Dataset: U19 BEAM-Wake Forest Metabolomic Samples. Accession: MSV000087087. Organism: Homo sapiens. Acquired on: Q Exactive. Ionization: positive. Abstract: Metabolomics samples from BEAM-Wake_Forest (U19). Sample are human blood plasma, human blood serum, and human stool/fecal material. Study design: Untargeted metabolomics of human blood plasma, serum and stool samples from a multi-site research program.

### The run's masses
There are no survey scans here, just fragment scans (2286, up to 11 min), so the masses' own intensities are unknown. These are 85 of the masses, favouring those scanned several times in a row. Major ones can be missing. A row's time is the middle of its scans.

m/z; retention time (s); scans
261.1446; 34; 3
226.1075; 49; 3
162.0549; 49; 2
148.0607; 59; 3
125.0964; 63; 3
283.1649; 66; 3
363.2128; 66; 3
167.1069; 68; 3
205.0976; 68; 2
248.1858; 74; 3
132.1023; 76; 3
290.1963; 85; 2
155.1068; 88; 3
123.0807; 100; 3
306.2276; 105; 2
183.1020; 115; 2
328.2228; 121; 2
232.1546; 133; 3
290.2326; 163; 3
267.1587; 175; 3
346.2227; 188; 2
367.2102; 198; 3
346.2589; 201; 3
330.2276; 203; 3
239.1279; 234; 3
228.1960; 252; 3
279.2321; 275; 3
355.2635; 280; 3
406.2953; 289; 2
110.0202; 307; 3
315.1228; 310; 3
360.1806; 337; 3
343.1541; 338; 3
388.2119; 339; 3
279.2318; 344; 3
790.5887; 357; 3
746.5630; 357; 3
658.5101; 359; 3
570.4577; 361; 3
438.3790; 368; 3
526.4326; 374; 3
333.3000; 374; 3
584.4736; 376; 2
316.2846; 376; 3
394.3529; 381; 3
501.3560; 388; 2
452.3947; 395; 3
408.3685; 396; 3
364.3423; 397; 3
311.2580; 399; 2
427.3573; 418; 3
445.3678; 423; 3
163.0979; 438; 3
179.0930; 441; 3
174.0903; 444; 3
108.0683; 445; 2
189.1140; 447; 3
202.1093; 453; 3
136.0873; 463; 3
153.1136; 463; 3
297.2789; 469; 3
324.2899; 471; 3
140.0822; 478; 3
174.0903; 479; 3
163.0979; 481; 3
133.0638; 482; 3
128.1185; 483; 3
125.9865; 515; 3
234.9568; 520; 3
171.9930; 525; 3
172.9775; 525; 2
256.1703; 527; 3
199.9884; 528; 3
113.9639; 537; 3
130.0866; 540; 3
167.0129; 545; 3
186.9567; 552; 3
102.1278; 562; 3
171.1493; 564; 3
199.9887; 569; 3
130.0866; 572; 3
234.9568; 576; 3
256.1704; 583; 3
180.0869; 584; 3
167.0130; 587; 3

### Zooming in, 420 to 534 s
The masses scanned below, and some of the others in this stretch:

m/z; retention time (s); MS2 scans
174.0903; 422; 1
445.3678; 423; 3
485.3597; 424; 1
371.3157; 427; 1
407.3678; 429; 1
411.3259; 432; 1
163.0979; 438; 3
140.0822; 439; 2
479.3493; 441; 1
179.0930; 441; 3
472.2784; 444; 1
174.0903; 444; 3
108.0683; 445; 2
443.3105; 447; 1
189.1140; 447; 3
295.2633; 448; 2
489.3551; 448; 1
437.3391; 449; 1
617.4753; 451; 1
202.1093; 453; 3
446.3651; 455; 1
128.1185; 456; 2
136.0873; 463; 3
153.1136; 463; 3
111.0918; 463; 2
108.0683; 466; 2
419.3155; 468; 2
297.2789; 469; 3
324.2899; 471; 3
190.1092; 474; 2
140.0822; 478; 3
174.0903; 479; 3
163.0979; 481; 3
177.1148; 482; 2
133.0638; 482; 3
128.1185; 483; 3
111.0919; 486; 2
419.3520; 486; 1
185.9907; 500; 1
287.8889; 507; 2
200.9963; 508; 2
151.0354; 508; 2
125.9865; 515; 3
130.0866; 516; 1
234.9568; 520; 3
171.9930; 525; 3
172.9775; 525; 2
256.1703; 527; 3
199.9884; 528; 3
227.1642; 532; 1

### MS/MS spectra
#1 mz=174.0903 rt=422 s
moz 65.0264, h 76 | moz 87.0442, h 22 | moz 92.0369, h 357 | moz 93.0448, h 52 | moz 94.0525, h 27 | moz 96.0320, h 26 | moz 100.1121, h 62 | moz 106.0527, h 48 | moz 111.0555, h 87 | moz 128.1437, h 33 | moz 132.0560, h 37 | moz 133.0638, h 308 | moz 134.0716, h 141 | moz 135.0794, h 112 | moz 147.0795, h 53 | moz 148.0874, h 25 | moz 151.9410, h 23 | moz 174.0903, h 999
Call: Neutral losses: HCN to 147.0795. Fragments with one fitting formula: 134.0716 C7H8N3+, 132.0560 C7H6N3+, 100.1121 C6H14N+. No confident formula. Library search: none.

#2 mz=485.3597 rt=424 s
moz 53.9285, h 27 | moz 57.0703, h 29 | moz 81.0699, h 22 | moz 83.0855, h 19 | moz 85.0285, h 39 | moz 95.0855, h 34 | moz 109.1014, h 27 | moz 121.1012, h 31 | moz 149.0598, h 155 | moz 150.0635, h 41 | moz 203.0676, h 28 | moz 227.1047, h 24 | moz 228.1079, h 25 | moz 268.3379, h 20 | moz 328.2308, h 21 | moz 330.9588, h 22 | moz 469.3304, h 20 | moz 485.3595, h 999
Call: Fragments with one fitting formula: 109.1014 C8H13+, 95.0855 C7H11+, 85.0285 C4H5O2+, 83.0855 C6H11+, 81.0699 C6H9+, 57.0703 C4H9+. No confident formula. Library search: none.

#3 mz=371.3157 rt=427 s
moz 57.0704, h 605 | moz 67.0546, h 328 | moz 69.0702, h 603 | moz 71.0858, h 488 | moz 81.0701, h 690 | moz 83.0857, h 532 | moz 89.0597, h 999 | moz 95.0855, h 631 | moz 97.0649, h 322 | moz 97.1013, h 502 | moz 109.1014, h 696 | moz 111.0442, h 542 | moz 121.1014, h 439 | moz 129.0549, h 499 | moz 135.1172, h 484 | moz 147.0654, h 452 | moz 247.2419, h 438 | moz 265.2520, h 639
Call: Ion C22H43O4+, likely [M+H]+ of C22H42O4; structure open. Estimated probability 0.78.
Fragment ions: 57.0704 = C4H9+; 67.0546 = C5H7+; 69.0702 = C5H9+; 71.0858 = C5H11+; 81.0701 = C6H9+; 83.0857 = C6H11+; 95.0855 = C7H11+; 97.0649 = C6H9O+; 97.1013 = C7H13+; 109.1014 = C8H13+; 111.0442 = C6H7O2+; 129.0549 = C6H9O3+; 135.1172 = C10H15+; 147.0654 = C6H11O4+

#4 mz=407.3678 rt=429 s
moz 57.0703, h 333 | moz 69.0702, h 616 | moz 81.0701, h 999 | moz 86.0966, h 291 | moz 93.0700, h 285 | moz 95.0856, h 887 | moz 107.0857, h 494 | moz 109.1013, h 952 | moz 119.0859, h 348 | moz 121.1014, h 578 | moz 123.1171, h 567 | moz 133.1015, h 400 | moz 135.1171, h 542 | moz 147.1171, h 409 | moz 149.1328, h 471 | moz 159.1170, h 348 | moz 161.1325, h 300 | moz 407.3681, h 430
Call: Fragments with one fitting formula: 161.1325 C12H17+, 159.1170 C12H15+, 149.1328 C11H17+, 147.1171 C11H15+, 135.1171 C10H15+, 133.1015 C10H13+, 123.1171 C9H15+, 119.0859 C9H11+, 109.1013 C8H13+, 107.0857 C8H11+, 95.0856 C7H11+, 93.0700 C7H9+, 86.0966 C5H12N+, 81.0701 C6H9+, 69.0702 C5H9+, 57.0703 C4H9+. Commonly read as 86.0966 (leucine or isoleucine immonium), though other structures fit. No confident formula. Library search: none.

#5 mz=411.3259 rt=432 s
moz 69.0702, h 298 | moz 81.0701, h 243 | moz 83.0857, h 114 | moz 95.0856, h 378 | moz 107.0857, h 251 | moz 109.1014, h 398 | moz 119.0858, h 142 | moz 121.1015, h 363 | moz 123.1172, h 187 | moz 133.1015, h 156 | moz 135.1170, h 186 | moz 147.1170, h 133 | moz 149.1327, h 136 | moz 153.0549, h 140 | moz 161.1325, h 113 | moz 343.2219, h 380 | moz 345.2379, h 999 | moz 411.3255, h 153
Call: The ion is C28H43O2+. A better scan would help confirm this. Estimated probability 0.95.
Fragment ions: 69.0702 = C5H9+; 81.0701 = C6H9+; 83.0857 = C6H11+; 95.0856 = C7H11+; 107.0857 = C8H11+; 109.1014 = C8H13+; 119.0858 = C9H11+; 123.1172 = C9H15+; 133.1015 = C10H13+; 135.1170 = C10H15+; 147.1170 = C11H15+; 149.1327 = C11H17+; 161.1325 = C12H17+; 411.3255 = C28H43O2+ (precursor)

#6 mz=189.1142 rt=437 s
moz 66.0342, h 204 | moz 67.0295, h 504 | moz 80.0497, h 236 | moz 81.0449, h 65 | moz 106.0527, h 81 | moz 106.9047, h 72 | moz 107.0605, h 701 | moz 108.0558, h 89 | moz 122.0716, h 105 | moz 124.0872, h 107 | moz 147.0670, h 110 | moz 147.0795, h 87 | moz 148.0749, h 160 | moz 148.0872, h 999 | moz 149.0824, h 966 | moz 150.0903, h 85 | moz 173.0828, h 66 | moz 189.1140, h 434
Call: Best ion formula, uncertain: C10H13N4+. Estimated probability 0.69.
Fragment ions: 66.0342 = C4H4N+ loss of C6H9N3; 67.0295 = C3H3N2+ loss of C7H10N2; 80.0497 = C5H6N+ loss of C5H7N3; 81.0449 = C4H5N2+ loss of C6H8N2; 107.0605 = C6H7N2+ loss of C4H6N2; 108.0558 = C5H6N3+ loss of C5H7N; 122.0716 = C6H8N3+ loss of C4H5N; 124.0872 = C6H10N3+ loss of C4H3N; 147.0670 = C7H7N4+ loss of C3H6; 148.0749 = C7H8N4+•; 148.0872 = C8H10N3+ loss of C2H3N; 149.0824 = C7H9N4+ loss of C3H4; 173.0828 = C9H9N4+ loss of CH4; 189.1140 = C10H13N4+ (precursor)

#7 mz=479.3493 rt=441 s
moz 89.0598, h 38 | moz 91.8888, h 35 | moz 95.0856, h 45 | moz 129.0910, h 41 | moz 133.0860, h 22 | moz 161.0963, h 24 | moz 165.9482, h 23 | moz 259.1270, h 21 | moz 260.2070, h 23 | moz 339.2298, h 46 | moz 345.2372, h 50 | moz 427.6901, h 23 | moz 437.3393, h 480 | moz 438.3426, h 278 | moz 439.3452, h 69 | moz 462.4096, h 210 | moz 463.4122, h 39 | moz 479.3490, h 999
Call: The ion is C30H48NaO3+. Another ion of the same compound would help confirm this.

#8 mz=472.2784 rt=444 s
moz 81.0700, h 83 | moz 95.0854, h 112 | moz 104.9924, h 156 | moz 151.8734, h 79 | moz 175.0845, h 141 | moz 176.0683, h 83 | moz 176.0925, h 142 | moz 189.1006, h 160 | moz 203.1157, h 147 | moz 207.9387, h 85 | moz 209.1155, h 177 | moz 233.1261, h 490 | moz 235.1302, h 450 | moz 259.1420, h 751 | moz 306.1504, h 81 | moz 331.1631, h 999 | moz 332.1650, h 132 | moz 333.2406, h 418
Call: Fragments with one fitting formula: 95.0854 C7H11+, 81.0700 C6H9+. Candidate ion formulas, none certain: C24H39N3NaO5+ 0.08. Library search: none.

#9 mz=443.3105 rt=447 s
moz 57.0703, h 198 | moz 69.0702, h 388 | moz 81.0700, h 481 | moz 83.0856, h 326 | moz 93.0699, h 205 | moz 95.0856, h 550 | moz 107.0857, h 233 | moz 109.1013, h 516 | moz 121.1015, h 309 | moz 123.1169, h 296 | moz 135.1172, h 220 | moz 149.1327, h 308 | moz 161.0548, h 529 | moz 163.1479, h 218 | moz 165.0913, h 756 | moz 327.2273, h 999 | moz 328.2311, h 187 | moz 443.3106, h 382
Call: Fragments with one fitting formula: 165.0913 C10H13O2+, 163.1479 C12H19+, 149.1327 C11H17+, 135.1172 C10H15+, 123.1169 C9H15+, 109.1013 C8H13+, 107.0857 C8H11+, 95.0856 C7H11+, 93.0699 C7H9+, 83.0856 C6H11+, 81.0700 C6H9+, 69.0702 C5H9+, 57.0703 C4H9+. Candidate ion formulas, none certain: C23H43N2O6+ 0.11. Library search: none.

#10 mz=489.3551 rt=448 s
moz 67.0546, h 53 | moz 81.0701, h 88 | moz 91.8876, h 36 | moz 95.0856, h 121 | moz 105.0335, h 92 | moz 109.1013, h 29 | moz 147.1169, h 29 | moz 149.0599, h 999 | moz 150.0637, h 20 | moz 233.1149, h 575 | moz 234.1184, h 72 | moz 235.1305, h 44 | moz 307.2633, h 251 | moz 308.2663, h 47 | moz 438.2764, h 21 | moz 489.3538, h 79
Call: Fragments with one fitting formula: 95.0856 C7H11+, 81.0701 C6H9+, 67.0546 C5H7+. Candidate ion formulas, none certain: C28H50NaO5+ 0.08. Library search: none.

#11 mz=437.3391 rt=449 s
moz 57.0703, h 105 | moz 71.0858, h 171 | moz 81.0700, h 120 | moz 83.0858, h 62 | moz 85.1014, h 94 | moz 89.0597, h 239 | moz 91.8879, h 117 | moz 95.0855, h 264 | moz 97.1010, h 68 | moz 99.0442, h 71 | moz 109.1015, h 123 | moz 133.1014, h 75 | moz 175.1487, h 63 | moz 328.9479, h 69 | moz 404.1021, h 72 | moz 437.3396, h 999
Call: Best ion formula, uncertain: C28H46NaO2+. Another ion of the same compound would help confirm this. Estimated probability 0.79.
Fragment ions: 57.0703 = C4H9+; 71.0858 = C5H11+; 81.0700 = C6H9+; 83.0858 = C6H11+; 85.1014 = C6H13+; 95.0855 = C7H11+; 97.1010 = C7H13+; 99.0442 = C5H7O2+; 109.1015 = C8H13+; 133.1014 = C10H13+; 175.1487 = C13H19+; 437.3396 = C28H46NaO2+ (precursor)

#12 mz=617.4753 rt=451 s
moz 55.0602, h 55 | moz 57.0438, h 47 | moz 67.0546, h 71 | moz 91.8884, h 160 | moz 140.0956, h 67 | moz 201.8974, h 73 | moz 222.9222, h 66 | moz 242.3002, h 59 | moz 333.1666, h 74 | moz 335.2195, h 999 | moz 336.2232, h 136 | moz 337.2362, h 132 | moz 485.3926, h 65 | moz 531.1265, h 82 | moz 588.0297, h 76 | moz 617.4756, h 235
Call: Best ion formula, uncertain: C36H66NaO6+. Estimated probability 0.79.
Fragment ions: 67.0546 = C5H7+; 335.2195 = C18H32NaO4+; 337.2362 = C18H34NaO4+; 617.4756 = C36H66NaO6+ (precursor)

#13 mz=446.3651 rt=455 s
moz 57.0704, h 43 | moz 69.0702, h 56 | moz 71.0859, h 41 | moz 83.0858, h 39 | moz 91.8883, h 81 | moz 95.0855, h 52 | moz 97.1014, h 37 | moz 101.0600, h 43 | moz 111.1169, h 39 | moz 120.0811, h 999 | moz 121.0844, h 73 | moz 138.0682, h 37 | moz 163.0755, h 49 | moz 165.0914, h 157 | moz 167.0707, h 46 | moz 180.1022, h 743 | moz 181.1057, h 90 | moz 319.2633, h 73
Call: Tentatively 2-(octadecanoylamino)-4-phenylbutanoic acid, CCCCCCCCCCCCCCCCCC(=O)NC(CCc1ccccc1)C(=O)O or a related isomer (C28H47NO3, [M+H]+). Estimated probability 0.51. Likely class: Carboxylic acids and derivatives.
Fragment ions: 57.0704 = C4H9+; 69.0702 = C5H9+; 71.0859 = C5H11+; 95.0855 = C7H11+; 101.0600 = C5H9O2+; 120.0811 = C8H10N+; 163.0755 = C10H11O2+; 165.0914 = C10H13O2+; 167.0707 = C9H11O3+; 180.1022 = C10H14NO2+; 319.2633 = C21H35O2+ loss of C7H13NO

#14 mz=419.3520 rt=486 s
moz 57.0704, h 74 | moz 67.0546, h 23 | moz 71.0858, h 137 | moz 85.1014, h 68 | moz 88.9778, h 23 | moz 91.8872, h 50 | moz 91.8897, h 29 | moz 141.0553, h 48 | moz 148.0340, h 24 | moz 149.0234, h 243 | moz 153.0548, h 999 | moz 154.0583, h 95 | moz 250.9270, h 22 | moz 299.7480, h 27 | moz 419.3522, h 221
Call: Ion C27H47O3+, likely [M+H]+ of C27H46O3; structure open. Estimated probability 0.86.
Candidates for C27H46O3 [M+H]+, with the chance of each: CCCCCCCCCCCCCCCCCCCCC1=CC(=O)C=C(OC)C1=O (in silico), p=0.08; COc1c(O)cc(O)cc1CCC(C)CCCC(C)CCCC(C)CCC=C(C)C, p=0.04; other, p=0.88
Fragment ions: 57.0704 = C4H9+; 71.0858 = C5H11+; 85.1014 = C6H13+; 141.0553 = C7H9O3+; 153.0548 = C8H9O3+; 419.3522 = C27H47O3+ (precursor)

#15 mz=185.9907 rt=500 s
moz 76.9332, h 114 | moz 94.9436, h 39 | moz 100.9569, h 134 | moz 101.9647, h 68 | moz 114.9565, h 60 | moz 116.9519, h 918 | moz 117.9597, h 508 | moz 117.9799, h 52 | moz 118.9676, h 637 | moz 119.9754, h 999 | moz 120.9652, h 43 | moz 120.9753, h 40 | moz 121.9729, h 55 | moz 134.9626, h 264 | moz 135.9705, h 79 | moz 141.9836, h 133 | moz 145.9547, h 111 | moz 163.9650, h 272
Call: Reads as inorganic or metal-containing ion. Estimated probability 0.80.

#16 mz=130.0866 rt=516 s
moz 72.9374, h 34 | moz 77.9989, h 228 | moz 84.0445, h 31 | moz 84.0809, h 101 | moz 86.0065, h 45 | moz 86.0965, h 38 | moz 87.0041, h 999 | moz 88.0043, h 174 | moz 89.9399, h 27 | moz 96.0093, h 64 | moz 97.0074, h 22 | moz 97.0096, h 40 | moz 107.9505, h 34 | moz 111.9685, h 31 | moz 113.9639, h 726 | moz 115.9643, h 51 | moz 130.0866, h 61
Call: Ion C6H12NO2+, likely [M+H]+ of C6H11NO2; structure open. Much of the strong signal is not assigned to this ion.

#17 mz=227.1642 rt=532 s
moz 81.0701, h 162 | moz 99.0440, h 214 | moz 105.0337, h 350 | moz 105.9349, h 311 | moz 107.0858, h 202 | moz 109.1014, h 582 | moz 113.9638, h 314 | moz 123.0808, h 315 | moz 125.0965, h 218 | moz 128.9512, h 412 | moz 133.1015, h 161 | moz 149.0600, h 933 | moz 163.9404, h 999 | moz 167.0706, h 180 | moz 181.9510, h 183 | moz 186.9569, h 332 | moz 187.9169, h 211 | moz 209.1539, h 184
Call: Ion C13H23O3+, likely [M+H]+ of C13H22O3; structure open. Much of the strong signal is not assigned to this ion.

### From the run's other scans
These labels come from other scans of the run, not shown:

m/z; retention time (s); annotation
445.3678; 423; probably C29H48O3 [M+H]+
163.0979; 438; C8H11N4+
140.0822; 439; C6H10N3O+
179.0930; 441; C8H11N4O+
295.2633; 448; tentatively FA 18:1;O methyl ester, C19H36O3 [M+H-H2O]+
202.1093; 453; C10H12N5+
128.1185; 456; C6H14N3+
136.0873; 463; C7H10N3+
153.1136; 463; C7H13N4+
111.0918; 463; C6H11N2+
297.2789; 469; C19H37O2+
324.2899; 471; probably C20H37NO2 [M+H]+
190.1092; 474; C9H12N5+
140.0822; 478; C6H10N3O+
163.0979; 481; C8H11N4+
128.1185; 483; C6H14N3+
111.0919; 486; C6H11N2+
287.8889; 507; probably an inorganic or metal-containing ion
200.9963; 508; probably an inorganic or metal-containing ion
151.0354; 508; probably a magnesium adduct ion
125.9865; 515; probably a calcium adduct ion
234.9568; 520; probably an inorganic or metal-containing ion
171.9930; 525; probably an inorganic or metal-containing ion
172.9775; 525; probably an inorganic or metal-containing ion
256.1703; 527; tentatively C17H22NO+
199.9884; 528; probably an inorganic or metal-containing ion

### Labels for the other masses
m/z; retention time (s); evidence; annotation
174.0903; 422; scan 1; unknown
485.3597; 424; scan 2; unknown
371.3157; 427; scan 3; probably C22H42O4 [M+H]+
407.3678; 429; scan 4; unknown
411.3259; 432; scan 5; probably C28H43O2+
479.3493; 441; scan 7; probably C30H48NaO3+
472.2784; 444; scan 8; unknown
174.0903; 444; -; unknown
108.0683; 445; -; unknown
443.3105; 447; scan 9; unknown
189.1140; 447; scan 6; tentatively C10H13N4+
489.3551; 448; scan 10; unknown
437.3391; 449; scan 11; tentatively C28H46NaO2+
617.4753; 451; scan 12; tentatively C36H66NaO6+
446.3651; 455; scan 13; tentatively 2-(octadecanoylamino)-4-phenylbutanoic acid or an isomer, C28H47NO3 [M+H]+
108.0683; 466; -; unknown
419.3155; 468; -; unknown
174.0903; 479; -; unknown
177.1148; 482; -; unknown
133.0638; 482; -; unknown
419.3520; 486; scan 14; probably C27H46O3 [M+H]+
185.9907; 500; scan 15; probably an inorganic or metal-containing ion
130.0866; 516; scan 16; probably C6H11NO2 [M+H]+ (the spectrum may be mixed)
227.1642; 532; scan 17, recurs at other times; probably C13H22O3 [M+H]+ (the spectrum may be mixed) (perhaps background, or a peak's tail)